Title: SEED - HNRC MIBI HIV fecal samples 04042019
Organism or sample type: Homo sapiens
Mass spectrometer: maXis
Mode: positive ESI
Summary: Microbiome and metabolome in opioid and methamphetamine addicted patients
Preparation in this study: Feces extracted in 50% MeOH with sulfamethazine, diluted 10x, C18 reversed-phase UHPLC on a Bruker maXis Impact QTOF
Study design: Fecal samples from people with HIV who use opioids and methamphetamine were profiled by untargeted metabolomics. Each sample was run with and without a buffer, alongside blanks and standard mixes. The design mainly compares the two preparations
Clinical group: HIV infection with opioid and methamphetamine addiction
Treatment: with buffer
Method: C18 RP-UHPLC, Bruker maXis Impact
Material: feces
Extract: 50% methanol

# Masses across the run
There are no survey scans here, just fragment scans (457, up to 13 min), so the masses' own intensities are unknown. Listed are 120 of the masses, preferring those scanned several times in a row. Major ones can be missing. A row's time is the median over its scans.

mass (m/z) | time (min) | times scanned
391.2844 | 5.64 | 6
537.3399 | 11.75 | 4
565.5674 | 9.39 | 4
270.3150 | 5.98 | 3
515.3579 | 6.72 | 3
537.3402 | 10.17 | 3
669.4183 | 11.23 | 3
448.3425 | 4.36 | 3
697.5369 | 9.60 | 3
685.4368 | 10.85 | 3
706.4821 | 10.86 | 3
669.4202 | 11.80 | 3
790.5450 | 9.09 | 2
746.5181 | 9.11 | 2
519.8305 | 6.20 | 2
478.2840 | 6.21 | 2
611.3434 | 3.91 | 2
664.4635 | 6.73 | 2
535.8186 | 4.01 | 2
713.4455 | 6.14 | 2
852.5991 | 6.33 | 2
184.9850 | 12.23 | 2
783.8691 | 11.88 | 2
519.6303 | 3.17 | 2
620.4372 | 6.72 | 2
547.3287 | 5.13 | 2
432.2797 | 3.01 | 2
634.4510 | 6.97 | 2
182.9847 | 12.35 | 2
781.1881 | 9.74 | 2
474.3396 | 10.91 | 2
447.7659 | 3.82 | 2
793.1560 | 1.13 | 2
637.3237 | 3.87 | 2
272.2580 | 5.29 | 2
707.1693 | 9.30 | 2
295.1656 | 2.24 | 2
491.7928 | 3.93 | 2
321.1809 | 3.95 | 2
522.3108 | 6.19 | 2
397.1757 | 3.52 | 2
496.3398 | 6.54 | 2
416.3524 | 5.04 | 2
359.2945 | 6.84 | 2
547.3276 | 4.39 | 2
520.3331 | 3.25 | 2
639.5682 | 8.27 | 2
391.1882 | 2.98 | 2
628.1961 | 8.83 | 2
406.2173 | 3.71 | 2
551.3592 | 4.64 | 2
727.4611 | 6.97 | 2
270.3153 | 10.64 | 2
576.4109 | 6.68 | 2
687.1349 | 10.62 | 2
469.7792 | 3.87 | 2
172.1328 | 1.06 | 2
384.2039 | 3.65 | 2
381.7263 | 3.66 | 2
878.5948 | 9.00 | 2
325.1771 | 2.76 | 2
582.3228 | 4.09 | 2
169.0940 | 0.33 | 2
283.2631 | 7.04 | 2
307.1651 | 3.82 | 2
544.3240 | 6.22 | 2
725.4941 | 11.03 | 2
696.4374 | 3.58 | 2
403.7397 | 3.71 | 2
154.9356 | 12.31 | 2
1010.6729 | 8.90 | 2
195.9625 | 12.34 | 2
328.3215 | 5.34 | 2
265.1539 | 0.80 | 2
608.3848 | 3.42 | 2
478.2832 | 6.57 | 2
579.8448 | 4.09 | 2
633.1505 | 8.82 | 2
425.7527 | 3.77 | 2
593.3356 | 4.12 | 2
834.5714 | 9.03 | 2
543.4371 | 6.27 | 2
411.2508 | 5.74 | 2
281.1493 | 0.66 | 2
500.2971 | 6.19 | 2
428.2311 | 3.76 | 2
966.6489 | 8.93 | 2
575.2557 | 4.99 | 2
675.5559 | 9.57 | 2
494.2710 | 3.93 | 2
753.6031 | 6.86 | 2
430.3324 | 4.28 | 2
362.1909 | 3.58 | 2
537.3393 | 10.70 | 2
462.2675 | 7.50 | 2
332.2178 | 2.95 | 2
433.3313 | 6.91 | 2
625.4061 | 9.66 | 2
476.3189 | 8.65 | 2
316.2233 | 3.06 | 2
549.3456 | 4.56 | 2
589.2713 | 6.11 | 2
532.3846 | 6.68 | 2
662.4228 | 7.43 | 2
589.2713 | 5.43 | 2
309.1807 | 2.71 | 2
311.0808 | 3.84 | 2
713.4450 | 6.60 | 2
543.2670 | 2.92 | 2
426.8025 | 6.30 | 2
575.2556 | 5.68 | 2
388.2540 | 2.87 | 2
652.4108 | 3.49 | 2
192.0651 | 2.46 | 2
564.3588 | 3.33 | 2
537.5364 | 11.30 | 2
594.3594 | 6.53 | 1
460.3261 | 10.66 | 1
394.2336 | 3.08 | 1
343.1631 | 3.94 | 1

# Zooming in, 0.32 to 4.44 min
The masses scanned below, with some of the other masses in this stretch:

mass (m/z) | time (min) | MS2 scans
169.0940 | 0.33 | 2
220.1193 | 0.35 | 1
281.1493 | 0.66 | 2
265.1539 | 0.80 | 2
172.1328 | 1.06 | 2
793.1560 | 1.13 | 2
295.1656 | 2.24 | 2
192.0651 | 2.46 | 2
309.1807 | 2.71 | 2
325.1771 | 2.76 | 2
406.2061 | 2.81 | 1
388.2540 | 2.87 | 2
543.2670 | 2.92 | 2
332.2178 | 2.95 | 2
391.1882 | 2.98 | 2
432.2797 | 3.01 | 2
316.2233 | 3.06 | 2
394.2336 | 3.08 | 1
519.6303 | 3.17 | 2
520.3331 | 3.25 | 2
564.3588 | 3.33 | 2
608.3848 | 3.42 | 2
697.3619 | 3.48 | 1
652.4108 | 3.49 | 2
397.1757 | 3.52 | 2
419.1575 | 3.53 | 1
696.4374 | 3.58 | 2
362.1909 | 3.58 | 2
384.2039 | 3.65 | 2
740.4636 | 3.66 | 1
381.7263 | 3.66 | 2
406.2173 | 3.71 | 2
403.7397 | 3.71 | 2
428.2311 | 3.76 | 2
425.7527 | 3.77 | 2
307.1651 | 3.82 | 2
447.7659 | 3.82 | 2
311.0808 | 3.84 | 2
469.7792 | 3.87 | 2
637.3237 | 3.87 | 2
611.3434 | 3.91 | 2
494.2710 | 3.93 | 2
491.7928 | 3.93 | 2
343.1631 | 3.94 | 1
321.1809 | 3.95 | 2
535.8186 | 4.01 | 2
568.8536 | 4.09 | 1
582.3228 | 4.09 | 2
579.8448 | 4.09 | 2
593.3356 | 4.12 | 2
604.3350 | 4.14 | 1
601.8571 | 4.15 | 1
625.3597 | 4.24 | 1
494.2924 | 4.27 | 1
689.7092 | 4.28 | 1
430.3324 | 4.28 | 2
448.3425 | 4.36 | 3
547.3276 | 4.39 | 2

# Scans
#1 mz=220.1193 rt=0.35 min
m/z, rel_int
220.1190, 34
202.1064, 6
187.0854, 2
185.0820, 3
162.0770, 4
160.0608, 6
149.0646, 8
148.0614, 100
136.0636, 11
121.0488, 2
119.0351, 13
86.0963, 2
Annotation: Composition C10H14N5O+; not identified further.
Assigned peaks:
- 119.0351 = C5H3N4+
- 136.0636 = C7H8N2O+•
- 148.0614 = C6H6N5+
- 160.0608 = C7H6N5+
- 162.0770 = C7H8N5+
- 220.1190 = precursor

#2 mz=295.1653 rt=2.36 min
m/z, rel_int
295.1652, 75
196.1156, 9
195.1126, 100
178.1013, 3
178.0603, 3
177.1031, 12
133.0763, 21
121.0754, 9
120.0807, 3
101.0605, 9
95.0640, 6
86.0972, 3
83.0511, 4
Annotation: Composition C15H23N2O4+; not identified further.
Assigned peaks:
- 101.0605 = C5H9O2+
- 121.0754 = C7H9N2+
- 133.0763 = C8H9N2+
- 195.1126 = C10H15N2O2+
- 295.1652 = precursor

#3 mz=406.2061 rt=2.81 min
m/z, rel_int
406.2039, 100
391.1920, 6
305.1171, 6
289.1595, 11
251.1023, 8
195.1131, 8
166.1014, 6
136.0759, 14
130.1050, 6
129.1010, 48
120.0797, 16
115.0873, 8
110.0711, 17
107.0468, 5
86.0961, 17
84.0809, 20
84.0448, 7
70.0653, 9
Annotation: Small ions: 136.0759 C8H10NO+, 110.0711 C5H8N3+, 86.0961 C5H12N+, 84.0809 C5H10N+, 84.0448 C4H6NO+, 70.0653 C4H8N+.

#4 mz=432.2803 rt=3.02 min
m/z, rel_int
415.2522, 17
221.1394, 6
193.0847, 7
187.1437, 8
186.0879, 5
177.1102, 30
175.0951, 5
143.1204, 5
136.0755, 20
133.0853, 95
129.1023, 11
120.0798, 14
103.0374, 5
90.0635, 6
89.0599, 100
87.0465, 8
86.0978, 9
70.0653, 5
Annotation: Composition C18H42NO10+; not identified further.
Assigned peaks:
- 89.0599 = C4H9O2+
- 133.0853 = C6H13O3+
- 193.0847 = C11H13O3+
- 415.2522 = C18H39O10+

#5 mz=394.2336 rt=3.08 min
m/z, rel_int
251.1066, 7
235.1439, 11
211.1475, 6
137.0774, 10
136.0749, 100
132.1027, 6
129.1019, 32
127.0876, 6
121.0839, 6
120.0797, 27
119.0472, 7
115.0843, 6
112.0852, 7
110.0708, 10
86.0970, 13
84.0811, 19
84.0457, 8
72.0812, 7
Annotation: Ion C20H32N3O5+, likely [M+H]+ of C20H31N3O5; structure open.
Assigned peaks:
- 72.0812 = C4H10N+
- 84.0811 = C5H10N+
- 86.0970 = C5H12N+
- 110.0708 = C5H8N3+
- 120.0797 = C8H10N+
- 129.1019 = C6H13N2O+
- 136.0749 = C8H10NO+
- 211.1475 = C16H19+
- 235.1439 = C13H19N2O2+
- 251.1066 = C17H15O2+
Ranked candidates for C20H31N3O5 [M+H]+:
- 0.18 Tyr-Val-Leu, CC(C)CC(NC(=O)C(NC(=O)C(N)Cc1ccc(O)cc1)C(C)C)C(=O)O
- 0.11 Tyr-Val-Ile, CCC(C)C(NC(=O)C(NC(=O)C(N)Cc1ccc(O)cc1)C(C)C)C(=O)O
- 0.04 Tyr-Leu-Val, CC(C)CC(NC(=O)C(N)Cc1ccc(O)cc1)C(=O)NC(C(=O)O)C(C)C
- 0.67 none of these

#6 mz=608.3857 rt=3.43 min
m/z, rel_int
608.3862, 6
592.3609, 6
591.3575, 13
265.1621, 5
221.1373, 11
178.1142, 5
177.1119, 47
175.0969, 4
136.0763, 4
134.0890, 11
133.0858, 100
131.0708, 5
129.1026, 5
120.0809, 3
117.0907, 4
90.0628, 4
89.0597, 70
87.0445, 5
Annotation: Tentative: HO-PEG13-OH (C26H54O14, [M+NH4]+), C(COCCOCCOCCOCCOCCOCCOCCO)OCCOCCOCCOCCOCCO, or a close isomer.
Assigned peaks:
- 87.0445 = C4H7O2+
- 89.0597 = C4H9O2+
- 117.0907 = C6H13O2+
- 133.0858 = C6H13O3+
- 177.1119 = C8H17O4+
- 221.1373 = C10H21O5+
- 608.3862 = precursor

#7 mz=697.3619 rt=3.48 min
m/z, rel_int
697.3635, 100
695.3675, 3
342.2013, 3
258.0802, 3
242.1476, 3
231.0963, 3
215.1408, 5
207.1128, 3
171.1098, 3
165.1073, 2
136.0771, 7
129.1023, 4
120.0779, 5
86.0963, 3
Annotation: Best formula C38H45FN8O4 as [M+H]+; not identified further.
Assigned peaks:
- 86.0963 = C5H12N+
- 129.1023 = C6H13N2O+
- 136.0771 = C5H11FNO2+
- 165.1073 = C11H14F+
- 215.1408 = C8H16FN6+
- 242.1476 = C9H18N6O2+•
- 258.0802 = C14H11FN2O2+•
- 342.2013 = C14H26N6O4+•
- 697.3635 = precursor

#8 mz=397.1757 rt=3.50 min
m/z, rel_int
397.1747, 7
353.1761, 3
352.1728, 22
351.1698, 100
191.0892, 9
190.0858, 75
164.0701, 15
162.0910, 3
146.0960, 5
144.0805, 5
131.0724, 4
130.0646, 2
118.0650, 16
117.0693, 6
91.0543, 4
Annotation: Level 2: Benazeprilat | C22H24N2O5 | [M+H]+ | O=C(O)CN1C(=O)C(NC(CCc2ccccc2)C(=O)O)CCc2ccccc21.
Assigned peaks:
- 91.0543 = C7H7+ benzyl/tropylium
- 117.0693 = C9H9+
- 118.0650 = C8H8N+
- 130.0646 = C9H8N+
- 144.0805 = C10H10N+
- 146.0960 = C10H12N+
- 162.0910 = C10H12NO+
- 164.0701 = C9H10NO2+
- 190.0858 = C11H12NO2+
- 351.1698 = C21H23N2O3+
- 397.1747 = precursor

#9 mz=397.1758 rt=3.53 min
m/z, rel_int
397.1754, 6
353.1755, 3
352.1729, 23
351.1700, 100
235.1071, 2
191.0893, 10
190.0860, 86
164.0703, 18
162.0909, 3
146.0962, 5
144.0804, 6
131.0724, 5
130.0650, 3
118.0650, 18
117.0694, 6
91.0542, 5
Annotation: Benazeprilat, C22H24N2O5, [M+H]+, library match (level 2). SMILES O=C(O)CN1C(=O)C(NC(CCc2ccccc2)C(=O)O)CCc2ccccc21 Regioisomers cannot be ruled out by MS2.
Assigned peaks:
- 91.0542 = C7H7+ benzyl/tropylium
- 117.0694 = C9H9+
- 118.0650 = C8H8N+
- 130.0650 = C9H8N+
- 144.0804 = C10H10N+
- 146.0962 = C10H12N+
- 162.0909 = C10H12NO+
- 164.0703 = C9H10NO2+
- 190.0860 = C11H12NO2+
- 235.1071 = C12H15N2O3+ (*NC1CCc2ccccc2N(CC(=O)O)C1=O)
- 351.1700 = C21H23N2O3+
- 397.1754 = precursor

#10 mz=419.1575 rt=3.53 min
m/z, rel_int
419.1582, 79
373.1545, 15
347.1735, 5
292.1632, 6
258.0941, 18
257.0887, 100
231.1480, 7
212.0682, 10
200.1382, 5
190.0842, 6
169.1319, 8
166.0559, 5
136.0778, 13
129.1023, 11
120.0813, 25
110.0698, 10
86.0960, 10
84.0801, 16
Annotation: Appears at about the same time as scan 8, and together they fit one molecule, C22H24N2O5, as [M+H]+ there and [M+Na]+ here. Tentatively Benazeprilat, O=C(O)CN1C(=O)C(NC(CCc2ccccc2)C(=O)O)CCc2ccccc21 or a related isomer (C22H24N2O5, [M+Na]+). Likely class: Carboxylic acids and derivatives.
Assigned peaks:
- 84.0801 = C5H10N+
- 86.0960 = C5H12N+
- 120.0813 = C8H10N+
- 129.1023 = C6H13N2O+
- 190.0842 = C9H13NNaO2+
- 212.0682 = C11H11NNaO2+
- 231.1480 = C14H19N2O+
- 257.0887 = C12H14N2NaO3+
- 419.1582 = precursor

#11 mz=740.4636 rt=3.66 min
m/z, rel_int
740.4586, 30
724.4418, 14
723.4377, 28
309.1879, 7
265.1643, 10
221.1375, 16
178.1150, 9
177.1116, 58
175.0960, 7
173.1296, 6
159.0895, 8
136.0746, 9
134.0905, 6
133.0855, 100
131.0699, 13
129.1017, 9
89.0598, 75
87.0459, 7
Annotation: Composition C32H70NO17+; not identified further.
Assigned peaks:
- 89.0598 = C4H9O2+
- 131.0699 = C6H11O3+
- 133.0855 = C6H13O3+
- 175.0960 = C8H15O4+
- 177.1116 = C8H17O4+
- 221.1375 = C10H21O5+
- 265.1643 = C12H25O6+
- 723.4377 = C32H67O17+
- 740.4586 = precursor

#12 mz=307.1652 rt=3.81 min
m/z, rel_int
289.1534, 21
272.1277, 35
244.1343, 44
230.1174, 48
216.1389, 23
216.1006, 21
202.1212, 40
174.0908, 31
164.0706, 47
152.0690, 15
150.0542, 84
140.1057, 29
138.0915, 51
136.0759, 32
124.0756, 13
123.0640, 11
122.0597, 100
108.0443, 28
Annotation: Composition C16H23N2O4+; not identified further.
Assigned peaks:
- 108.0443 = C6H6NO+
- 122.0597 = C7H8NO+
- 124.0756 = C7H10NO+
- 136.0759 = C8H10NO+
- 138.0915 = C8H12NO+
- 140.1057 = C8H14NO+
- 150.0542 = C8H8NO2+
- 164.0706 = C9H10NO2+
- 174.0908 = C11H12NO+
- 216.1006 = C13H14NO2+
- 230.1174 = C14H16NO2+
- 272.1277 = C16H18NO3+
- 289.1534 = C16H21N2O3+

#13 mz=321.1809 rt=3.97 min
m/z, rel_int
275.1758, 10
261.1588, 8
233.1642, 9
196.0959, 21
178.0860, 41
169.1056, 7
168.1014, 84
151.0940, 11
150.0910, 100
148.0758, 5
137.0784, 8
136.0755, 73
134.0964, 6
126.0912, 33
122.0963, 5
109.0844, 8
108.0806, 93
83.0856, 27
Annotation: Ion C17H25N2O4+, likely [M+H]+ of C17H24N2O4; structure open.
Assigned peaks:
- 83.0856 = C6H11+
- 108.0806 = C7H10N+
- 122.0963 = C8H12N+
- 126.0912 = C7H12NO+
- 134.0964 = C9H12N+
- 136.0755 = C8H10NO+
- 148.0758 = C9H10NO+
- 150.0910 = C9H12NO+
- 168.1014 = C9H14NO2+
- 178.0860 = C10H12NO2+
- 196.0959 = C10H14NO3+
- 233.1642 = C14H21N2O+
- 261.1588 = C15H21N2O2+
- 275.1758 = C16H23N2O2+

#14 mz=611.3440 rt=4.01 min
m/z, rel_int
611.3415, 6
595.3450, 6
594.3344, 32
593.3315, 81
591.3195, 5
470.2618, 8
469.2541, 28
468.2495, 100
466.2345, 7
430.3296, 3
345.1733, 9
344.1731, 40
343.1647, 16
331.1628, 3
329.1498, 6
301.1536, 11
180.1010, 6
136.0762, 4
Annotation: Ion C33H47N4O7+, likely [M+H]+ of C33H46N4O7; structure open.
Assigned peaks:
- 136.0762 = C8H10NO+
- 180.1010 = C10H14NO2+
- 301.1536 = C17H21N2O3+
- 329.1498 = C18H21N2O4+
- 343.1647 = C19H23N2O4+
- 344.1731 = C19H24N2O4+•
- 593.3315 = C33H45N4O6+
- 611.3415 = precursor
Ranked candidates for C33H46N4O7 [M+H]+:
- 0.06 CCC1C(C=C2NC(Cc3[nH]c(CC4NC(=O)C(C(C)O)=C4C)c(C)c3CCC(=O)O)=C(CCC(=O)O)C2C)NC(=O)C1C
- 0.06 CC=C1C(O)NC(Cc2[nH]c(C=c3[nH]c(=C(O)C4NC(=O)C(C)C4CC)c(C)c3CCC(=O)O)c(CCC(=O)O)c2C)C1C
- 0.88 none of these

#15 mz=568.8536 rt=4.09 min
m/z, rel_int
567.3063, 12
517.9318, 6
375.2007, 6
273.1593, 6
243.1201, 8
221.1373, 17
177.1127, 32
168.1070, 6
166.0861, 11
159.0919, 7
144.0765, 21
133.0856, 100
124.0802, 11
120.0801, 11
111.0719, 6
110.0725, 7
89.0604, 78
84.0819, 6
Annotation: Small ions: 166.0861 C9H12NO2+, 159.0919 C10H11N2+, 144.0765 C5H10N3O2+, 133.0856 C6H13O3+, 120.0801 C8H10N+.

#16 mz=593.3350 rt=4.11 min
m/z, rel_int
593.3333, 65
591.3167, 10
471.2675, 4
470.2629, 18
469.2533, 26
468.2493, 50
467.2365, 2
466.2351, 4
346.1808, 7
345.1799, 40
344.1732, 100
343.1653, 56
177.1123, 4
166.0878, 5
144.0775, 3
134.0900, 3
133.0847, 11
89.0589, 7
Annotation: Ion C33H45N4O6+, likely [M+H]+ of C33H44N4O6; structure open.
Assigned peaks:
- 343.1653 = C19H23N2O4+
- 344.1732 = C19H24N2O4+•
- 345.1799 = C19H25N2O4+
- 468.2493 = C26H34N3O5+
- 470.2629 = C26H36N3O5+
- 593.3333 = precursor
Ranked candidates for C33H44N4O6 [M+H]+:
- 0.12 CCC1=C(C)C(=O)NC1CC1=NC(=Cc2[nH]c(CC3NC(=O)C(CC)C3C)c(C)c2CCC(=O)O)C(CCC(=O)O)=C1C (in silico)
- 0.04 CCC=C(C)C(Cc1[nH]c(C=C2N=C(CC3NC(=O)C(C)=C3CC)C(C)=C2CCC(=O)O)c(CCC(=O)O)c1C)NC=O
- 0.84 none of these

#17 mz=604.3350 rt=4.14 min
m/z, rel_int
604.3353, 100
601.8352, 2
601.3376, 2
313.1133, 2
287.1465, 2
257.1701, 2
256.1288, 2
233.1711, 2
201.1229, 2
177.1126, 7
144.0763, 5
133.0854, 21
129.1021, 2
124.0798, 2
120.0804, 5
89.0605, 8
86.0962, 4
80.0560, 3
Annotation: Small ions: 144.0763 C5H10N3O2+, 133.0854 C6H13O3+, 129.1021 C6H13N2O+, 120.0804 C8H10N+, 86.0962 C5H12N+.

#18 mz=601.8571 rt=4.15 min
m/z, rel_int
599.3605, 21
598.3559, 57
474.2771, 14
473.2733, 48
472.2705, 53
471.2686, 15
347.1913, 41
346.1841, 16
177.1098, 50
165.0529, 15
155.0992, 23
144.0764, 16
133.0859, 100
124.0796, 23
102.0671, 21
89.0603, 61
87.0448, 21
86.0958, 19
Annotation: Small ions: 144.0764 C5H10N3O2+, 133.0859 C6H13O3+, 86.0958 C5H12N+.

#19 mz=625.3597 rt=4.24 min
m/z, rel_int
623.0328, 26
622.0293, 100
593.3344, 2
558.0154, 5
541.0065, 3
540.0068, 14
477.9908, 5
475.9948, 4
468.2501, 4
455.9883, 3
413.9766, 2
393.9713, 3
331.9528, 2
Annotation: Composition C34H49N4O7+; not identified further. This scan alone may not settle the call. Much of the strong signal is not assigned to this ion.

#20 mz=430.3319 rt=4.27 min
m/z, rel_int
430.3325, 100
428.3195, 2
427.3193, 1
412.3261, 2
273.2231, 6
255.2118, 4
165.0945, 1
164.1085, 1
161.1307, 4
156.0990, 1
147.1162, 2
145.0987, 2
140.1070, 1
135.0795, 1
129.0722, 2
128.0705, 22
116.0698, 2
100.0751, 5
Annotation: Ion formula probably C27H44NO3+. This scan alone may not settle the call.
Assigned peaks:
- 100.0751 = C5H10NO+
- 116.0698 = C5H10NO2+
- 128.0705 = C6H10NO2+
- 135.0795 = C9H11O+
- 140.1070 = C8H14NO+
- 147.1162 = C11H15+
- 430.3325 = precursor

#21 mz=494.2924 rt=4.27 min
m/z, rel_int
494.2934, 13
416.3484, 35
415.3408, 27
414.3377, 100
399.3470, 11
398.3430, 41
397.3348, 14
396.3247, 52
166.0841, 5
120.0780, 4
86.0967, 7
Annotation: Ion formula probably C27H44NO5S+. This scan alone may not settle the call.

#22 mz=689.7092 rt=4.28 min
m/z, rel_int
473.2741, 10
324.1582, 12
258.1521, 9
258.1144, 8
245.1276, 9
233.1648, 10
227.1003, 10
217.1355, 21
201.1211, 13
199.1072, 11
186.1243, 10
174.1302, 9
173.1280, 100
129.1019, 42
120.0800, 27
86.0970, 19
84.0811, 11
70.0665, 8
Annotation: Small ions: 173.1280 C8H17N2O2+, 129.1019 C6H13N2O+, 120.0800 C8H10N+, 84.0811 C5H10N+.

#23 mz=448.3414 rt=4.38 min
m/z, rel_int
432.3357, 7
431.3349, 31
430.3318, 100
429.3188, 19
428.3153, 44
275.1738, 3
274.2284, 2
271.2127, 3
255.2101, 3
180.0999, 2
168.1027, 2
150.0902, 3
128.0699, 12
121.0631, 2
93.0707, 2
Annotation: Composition C27H46NO4+; not identified further.
Assigned peaks:
- 128.0699 = C6H10NO2+
- 430.3318 = C27H44NO3+

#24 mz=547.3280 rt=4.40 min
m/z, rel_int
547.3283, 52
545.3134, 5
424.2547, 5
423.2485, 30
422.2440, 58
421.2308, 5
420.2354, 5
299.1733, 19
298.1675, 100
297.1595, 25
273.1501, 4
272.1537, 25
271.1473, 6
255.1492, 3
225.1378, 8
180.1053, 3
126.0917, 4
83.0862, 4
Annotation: Ion formula probably C32H43N4O4+. This scan alone may not settle the call.
Assigned peaks:
- 225.1378 = C15H17N2+
- 271.1473 = C21H19+
- 297.1595 = C18H21N2O2+
- 298.1675 = C18H22N2O2+•
- 422.2440 = C25H32N3O3+
- 547.3283 = precursor

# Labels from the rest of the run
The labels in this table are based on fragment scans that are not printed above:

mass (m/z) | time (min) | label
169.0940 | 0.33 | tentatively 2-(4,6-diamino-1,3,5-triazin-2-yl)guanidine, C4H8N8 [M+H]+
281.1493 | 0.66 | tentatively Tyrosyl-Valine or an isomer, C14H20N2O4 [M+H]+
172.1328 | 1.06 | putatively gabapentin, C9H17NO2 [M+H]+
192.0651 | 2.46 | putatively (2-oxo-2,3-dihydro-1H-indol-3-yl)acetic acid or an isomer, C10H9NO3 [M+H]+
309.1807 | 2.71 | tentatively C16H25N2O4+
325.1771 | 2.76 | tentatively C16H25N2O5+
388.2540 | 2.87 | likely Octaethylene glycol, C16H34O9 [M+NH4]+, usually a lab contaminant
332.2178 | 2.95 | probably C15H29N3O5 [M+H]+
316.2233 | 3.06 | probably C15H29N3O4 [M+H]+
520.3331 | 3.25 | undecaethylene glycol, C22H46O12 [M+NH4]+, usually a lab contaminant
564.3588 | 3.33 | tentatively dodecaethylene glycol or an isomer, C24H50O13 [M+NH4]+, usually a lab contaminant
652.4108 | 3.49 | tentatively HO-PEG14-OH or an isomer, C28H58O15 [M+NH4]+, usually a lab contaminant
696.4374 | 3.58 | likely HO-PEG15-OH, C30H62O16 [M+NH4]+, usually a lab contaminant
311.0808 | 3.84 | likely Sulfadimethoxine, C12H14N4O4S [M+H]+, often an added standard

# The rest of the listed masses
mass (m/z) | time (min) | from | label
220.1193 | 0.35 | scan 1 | C10H14N5O+
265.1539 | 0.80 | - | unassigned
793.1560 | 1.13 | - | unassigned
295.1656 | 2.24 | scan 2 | C15H23N2O4+
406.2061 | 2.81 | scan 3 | unassigned
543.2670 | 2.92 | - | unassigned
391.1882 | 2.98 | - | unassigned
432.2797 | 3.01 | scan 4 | C18H42NO10+
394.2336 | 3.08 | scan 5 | probably C20H31N3O5 [M+H]+
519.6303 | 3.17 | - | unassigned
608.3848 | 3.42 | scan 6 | tentatively HO-PEG13-OH or an isomer, C26H54O14 [M+NH4]+, usually a lab contaminant
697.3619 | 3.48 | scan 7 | probably C38H45FN8O4 [M+H]+
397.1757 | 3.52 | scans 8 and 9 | putatively Benazeprilat, C22H24N2O5 [M+H]+
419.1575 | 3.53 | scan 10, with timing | probably [M+Na]+ of the molecule that gives 397.1757 (putatively Benazeprilat)
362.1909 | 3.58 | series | likely an ethoxylated polymer, one of a series 44.026 Da apart in neutral mass
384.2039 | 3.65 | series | likely an ethoxylated polymer, one of a series 44.026 Da apart in neutral mass
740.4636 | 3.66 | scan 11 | C32H70NO17+, in a PEG-type series, so probably a contaminant
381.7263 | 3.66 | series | likely an ethoxylated polymer, one of a series 44.026 Da apart in neutral mass
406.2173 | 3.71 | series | likely an ethoxylated polymer, one of a series 44.026 Da apart in neutral mass
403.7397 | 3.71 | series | likely an ethoxylated polymer, one of a series 44.026 Da apart in neutral mass
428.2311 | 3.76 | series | likely an ethoxylated polymer, one of a series 44.026 Da apart in neutral mass
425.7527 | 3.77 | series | likely an ethoxylated polymer, one of a series 44.026 Da apart in neutral mass
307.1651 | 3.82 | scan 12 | C16H23N2O4+
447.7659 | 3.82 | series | likely an ethoxylated polymer, one of a series 44.026 Da apart in neutral mass
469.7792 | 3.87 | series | likely an ethoxylated polymer, one of a series 44.026 Da apart in neutral mass
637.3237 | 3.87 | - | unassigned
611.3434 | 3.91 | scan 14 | probably C33H46N4O7 [M+H]+
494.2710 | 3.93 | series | likely an ethoxylated polymer, one of a series 44.026 Da apart in neutral mass
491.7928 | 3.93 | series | likely an ethoxylated polymer, one of a series 44.026 Da apart in neutral mass
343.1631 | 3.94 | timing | probably [M+Na]+ of the molecule that gives 321.1809 (C17H24N2O4)
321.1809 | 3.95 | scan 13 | probably C17H24N2O4 [M+H]+
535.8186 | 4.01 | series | likely an ethoxylated polymer, one of a series 44.026 Da apart in neutral mass
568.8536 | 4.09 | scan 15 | unassigned
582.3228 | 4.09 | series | likely an ethoxylated polymer, one of a series 44.026 Da apart in neutral mass
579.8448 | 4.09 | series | likely an ethoxylated polymer, one of a series 44.026 Da apart in neutral mass
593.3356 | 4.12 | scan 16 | probably C33H44N4O6 [M+H]+
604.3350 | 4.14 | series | likely an ethoxylated polymer, one of a series 44.026 Da apart in neutral mass
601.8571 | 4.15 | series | likely an ethoxylated polymer, one of a series 44.026 Da apart in neutral mass
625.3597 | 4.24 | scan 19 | probably C34H49N4O7+ (the spectrum may be mixed)
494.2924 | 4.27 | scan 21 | tentatively C27H44NO5S+
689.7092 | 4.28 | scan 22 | unassigned
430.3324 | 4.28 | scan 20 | tentatively C27H44NO3+
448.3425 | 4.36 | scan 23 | C27H46NO4+
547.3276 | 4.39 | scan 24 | tentatively C32H43N4O4+

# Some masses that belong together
- At 3.52 min, 2 masses probably come from one molecule, putatively Benazeprilat (C22H24N2O5): 397.1757 [M+H]+ and 419.1575 [M+Na]+.
- At 3.95 min, 2 masses probably come from one molecule, C17H24N2O4: 321.1809 [M+H]+ and 343.1631 [M+Na]+.